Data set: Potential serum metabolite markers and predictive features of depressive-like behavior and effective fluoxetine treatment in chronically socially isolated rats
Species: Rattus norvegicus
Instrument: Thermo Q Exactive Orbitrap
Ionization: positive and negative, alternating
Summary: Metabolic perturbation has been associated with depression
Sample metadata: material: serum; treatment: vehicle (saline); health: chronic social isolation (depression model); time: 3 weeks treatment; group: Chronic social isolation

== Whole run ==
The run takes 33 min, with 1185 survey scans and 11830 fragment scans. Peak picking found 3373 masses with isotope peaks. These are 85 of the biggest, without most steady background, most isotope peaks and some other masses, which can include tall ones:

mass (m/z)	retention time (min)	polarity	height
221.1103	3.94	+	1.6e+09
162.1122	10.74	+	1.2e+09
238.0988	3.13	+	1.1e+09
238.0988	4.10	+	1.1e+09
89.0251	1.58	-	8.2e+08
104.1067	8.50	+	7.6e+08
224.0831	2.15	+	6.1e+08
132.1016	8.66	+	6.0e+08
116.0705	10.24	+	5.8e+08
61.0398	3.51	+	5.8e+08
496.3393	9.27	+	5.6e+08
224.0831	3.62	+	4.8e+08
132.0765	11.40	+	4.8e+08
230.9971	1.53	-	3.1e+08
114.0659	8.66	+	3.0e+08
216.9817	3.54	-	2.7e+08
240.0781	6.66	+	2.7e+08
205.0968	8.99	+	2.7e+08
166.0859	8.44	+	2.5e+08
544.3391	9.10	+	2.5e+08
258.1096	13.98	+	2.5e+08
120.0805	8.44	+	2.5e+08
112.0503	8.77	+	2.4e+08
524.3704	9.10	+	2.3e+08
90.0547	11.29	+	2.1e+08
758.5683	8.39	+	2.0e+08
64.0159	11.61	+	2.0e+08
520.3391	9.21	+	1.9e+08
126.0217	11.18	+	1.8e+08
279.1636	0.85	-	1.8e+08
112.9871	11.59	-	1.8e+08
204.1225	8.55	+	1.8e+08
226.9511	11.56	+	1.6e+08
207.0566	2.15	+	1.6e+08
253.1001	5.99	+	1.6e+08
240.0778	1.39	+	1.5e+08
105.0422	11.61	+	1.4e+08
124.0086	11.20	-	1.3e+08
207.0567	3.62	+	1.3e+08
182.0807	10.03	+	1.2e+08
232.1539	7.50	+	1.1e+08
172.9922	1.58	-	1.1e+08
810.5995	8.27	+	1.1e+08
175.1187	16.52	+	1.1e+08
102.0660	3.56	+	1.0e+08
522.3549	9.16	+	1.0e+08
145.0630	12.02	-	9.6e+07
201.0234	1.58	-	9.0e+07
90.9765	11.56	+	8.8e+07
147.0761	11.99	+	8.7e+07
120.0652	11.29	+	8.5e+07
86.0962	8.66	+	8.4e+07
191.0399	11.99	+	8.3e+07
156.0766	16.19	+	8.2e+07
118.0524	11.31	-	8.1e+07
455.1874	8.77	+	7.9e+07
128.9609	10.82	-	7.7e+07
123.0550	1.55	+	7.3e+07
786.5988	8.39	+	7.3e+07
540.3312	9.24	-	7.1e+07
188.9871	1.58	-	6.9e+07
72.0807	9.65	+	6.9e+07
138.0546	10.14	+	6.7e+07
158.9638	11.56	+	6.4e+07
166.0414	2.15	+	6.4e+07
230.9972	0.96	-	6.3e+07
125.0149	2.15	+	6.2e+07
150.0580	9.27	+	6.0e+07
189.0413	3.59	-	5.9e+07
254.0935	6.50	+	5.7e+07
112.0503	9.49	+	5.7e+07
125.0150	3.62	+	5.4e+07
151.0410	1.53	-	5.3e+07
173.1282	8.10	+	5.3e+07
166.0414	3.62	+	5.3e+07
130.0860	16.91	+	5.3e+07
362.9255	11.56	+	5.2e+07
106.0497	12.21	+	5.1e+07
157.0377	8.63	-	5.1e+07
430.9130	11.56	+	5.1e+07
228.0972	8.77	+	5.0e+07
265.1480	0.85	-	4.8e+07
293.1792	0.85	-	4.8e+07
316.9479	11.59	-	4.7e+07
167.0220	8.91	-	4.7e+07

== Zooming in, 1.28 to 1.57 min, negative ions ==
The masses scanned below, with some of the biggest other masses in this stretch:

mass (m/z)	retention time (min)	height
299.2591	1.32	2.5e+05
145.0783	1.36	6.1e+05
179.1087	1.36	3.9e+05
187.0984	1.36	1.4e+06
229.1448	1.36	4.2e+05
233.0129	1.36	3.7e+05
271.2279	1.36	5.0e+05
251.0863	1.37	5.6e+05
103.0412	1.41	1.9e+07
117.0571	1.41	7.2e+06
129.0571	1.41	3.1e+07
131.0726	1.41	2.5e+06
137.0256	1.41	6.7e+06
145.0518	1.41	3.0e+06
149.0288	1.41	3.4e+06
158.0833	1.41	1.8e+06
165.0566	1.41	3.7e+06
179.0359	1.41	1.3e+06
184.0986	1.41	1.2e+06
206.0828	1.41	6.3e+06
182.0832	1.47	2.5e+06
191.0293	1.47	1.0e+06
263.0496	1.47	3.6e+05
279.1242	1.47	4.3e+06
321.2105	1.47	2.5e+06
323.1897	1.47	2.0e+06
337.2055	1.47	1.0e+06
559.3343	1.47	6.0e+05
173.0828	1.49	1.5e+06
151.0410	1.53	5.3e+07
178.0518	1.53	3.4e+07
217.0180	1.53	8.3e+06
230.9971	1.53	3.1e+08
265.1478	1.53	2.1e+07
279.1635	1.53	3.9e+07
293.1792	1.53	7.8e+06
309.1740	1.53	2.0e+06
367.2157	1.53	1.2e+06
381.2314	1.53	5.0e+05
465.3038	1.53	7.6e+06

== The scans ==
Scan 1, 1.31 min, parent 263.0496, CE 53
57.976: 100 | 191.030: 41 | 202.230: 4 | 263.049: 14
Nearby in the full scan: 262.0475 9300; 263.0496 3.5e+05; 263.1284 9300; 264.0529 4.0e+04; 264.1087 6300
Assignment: C12H11N2O3S-; most likely C12H12N2O3S as [M-H]-. No structure assigned. This scan alone may not settle the call. Estimated probability 0.73.
Peak formulas, by exact mass:
57.976: CNS-
191.030: C9H7N2OS- loss of C3H4O2
263.049: precursor
Ranked candidates for C12H12N2O3S [M-H]-:
O=C(O)CCC1NC(=S)N(c2ccccc2)C1=O 18%
not listed 82%

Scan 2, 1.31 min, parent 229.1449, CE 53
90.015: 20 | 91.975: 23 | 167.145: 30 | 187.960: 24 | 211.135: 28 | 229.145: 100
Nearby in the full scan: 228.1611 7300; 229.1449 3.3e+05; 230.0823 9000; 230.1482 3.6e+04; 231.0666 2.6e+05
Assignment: Ion formula probably C12H21O4-. This scan alone may not settle the call.

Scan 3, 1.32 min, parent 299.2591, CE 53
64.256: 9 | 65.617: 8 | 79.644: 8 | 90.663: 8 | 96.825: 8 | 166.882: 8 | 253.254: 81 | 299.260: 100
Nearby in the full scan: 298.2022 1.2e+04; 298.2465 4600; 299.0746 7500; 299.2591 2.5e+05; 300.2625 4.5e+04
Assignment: The ion is C18H35O3-. This scan alone may not settle the call. Estimated probability 0.98.
Peak formulas, by exact mass:
253.254: C17H33O- loss of CH2O2
299.260: precursor

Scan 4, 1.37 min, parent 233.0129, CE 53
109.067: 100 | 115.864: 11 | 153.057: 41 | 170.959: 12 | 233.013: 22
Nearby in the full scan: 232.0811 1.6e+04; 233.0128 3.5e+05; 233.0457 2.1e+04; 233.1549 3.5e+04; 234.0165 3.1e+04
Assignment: Ion formula probably C8H9O6S-. This scan alone may not settle the call. Some main peaks are unassigned, so the spectrum may be mixed.

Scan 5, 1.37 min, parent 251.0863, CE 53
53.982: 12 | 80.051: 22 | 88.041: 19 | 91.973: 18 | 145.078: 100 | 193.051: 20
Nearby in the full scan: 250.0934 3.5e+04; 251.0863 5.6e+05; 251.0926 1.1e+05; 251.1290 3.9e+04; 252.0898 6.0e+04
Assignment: No confident match or formula.

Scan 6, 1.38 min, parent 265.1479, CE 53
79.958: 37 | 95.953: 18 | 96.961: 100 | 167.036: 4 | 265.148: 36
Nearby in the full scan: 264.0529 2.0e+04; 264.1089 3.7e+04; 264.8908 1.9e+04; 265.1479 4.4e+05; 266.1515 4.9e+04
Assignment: Likely Dodecyl sulfate, CCCCCCCCCCCCOS(=O)(=O)O or a close isomer (C12H26O4S, [M-H]-). Estimated probability 0.82. Class: Organic sulfuric acids and derivatives.
Peak formulas, by exact mass:
96.961: HO4S-
265.148: precursor
Ranked candidates for C12H26O4S [M-H]-:
Dodecyl sulfate, CCCCCCCCCCCCOS(=O)(=O)O 46%
not listed 54%

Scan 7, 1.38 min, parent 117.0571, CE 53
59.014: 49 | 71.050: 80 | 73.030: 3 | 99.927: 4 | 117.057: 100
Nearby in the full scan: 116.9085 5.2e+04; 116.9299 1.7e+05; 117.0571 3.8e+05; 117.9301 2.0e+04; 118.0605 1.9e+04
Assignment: Not annotated.

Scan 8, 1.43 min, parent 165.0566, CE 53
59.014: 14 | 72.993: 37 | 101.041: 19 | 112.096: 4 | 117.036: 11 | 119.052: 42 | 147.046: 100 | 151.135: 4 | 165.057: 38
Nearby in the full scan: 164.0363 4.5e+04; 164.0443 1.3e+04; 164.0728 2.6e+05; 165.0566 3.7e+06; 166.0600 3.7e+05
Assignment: Losses from the precursor: H2O to 147.046, CH2O2 to 119.052, CH2O2 + H2O to 101.041.

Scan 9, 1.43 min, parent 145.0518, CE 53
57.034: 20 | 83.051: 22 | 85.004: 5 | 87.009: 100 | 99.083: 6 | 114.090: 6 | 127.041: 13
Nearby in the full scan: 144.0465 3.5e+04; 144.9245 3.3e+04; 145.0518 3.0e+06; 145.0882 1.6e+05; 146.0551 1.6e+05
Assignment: Ion formula probably C6H9O4-. Estimated probability 0.89.
Peak formulas, by exact mass:
57.034: C3H5O- loss of C3H4O3
83.051: C5H7O- loss of CH2O3
87.009: C3H3O3- loss of C3H6O

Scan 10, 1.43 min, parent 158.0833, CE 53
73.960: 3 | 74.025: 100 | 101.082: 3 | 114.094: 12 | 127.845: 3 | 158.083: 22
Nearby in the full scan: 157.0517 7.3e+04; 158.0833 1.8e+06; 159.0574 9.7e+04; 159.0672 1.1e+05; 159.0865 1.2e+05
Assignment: Ion formula probably C7H12NO3-. Estimated probability 0.84.
Peak formulas, by exact mass:
74.025: C2H4NO2- loss of C5H8O
114.094: C6H12NO- loss of CO2
158.083: precursor
Ranked candidates for C7H13NO3 [M-H]-:
Isovalerylglycine, CC(C)CC(=O)NCC(=O)O 16%
2-methylbutyrylglycine, CCC(C)C(=O)NCC(=O)O 10%
not listed 74%

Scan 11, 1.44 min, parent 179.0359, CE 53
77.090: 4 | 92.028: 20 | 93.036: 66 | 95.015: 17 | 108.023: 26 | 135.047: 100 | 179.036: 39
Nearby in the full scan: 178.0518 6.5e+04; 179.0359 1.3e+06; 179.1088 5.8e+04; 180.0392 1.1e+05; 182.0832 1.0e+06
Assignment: C9H7O4-; most likely C9H8O4 as [M-H]-. No structure assigned.

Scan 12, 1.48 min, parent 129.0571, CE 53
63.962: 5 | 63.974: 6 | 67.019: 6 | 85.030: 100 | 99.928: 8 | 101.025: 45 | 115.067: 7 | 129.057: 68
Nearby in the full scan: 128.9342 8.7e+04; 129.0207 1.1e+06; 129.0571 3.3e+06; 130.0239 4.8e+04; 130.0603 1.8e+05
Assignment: Losses from the precursor: C2H4 to 101.025.

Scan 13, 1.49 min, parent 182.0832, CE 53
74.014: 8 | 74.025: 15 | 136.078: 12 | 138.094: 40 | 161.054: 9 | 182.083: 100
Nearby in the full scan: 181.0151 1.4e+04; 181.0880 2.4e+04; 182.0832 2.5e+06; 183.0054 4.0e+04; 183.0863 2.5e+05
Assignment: Losses from the precursor: CO2 to 138.094, CH2O2 to 136.078.

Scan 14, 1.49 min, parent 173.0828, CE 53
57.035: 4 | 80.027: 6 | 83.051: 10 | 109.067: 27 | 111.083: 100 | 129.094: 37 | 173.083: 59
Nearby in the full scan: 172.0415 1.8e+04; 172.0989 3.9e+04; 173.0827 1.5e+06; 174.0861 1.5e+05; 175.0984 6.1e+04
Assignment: Losses from the precursor: CO2 to 129.094, CH2O2 + H2O to 109.067.

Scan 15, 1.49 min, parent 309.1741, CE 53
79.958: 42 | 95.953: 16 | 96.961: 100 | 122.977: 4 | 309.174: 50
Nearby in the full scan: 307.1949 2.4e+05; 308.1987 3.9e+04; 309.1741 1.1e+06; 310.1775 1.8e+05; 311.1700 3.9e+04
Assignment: C14H29O5S-; most likely C14H30O5S as [M-H]-. No structure assigned. Estimated probability 0.99. Class: Organic sulfuric acids and derivatives.
Peak formulas, by exact mass:
96.961: HO4S-
309.174: precursor

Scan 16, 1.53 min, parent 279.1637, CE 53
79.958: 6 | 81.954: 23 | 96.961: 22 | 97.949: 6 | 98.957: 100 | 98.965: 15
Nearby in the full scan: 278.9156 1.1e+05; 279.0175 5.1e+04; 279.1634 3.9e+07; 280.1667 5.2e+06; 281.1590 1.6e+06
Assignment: Likely inorganic or metal-containing ion. Estimated probability 0.80.

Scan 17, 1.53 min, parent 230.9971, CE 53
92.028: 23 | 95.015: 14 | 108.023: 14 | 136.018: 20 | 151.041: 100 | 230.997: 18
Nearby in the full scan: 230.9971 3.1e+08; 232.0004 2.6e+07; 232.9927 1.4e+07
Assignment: Ion formula probably C8H7O6S-. Estimated probability 0.89.
Peak formulas, by exact mass:
92.028: C6H4O-•
95.015: C5H3O2-
136.018: C7H4O3-•
151.041: C8H7O3- loss of SO3
230.997: precursor
Ranked candidates for C8H8O6S [M-H]-:
methyl-4-hydroxybenzoate O-sulfate, COC(=O)c1ccc(OS(=O)(=O)O)cc1 22%
Vanillin-4-sulfate, COc1cc(C=O)ccc1OS(=O)(=O)O 4%
not listed 74%

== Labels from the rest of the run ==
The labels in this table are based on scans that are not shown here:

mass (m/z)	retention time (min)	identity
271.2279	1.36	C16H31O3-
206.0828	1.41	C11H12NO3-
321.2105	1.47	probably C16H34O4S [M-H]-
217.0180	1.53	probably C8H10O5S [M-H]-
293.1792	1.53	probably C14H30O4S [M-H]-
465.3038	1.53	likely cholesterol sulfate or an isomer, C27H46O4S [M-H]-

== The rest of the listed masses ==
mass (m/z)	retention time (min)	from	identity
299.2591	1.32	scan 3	probably C18H35O3-
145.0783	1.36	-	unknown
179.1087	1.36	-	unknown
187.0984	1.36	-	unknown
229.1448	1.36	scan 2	tentatively C12H21O4-
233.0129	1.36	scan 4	tentatively C8H9O6S- (the spectrum may be mixed)
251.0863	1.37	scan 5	unknown
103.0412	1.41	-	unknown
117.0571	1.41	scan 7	unknown
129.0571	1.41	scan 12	unknown
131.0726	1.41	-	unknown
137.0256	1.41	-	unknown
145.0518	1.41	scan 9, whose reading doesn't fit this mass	unknown
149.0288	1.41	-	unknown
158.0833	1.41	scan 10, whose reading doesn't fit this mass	unknown
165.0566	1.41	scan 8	unknown
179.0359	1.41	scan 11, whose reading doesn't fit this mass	unknown
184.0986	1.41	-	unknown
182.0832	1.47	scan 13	unknown
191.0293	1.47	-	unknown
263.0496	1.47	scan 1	probably C12H12N2O3S [M-H]-
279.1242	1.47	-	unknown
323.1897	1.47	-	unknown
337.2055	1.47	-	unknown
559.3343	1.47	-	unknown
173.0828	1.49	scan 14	unknown
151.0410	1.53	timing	probably an in-source fragment of the molecule that gives 230.9971 (tentatively C8H7O6S-)
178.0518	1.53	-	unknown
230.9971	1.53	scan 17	tentatively C8H7O6S-
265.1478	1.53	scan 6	likely Dodecyl sulfate or an isomer, C12H26O4S [M-H]-, usually a lab contaminant
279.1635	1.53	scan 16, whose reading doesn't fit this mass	unknown
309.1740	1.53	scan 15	probably C14H30O5S [M-H]-
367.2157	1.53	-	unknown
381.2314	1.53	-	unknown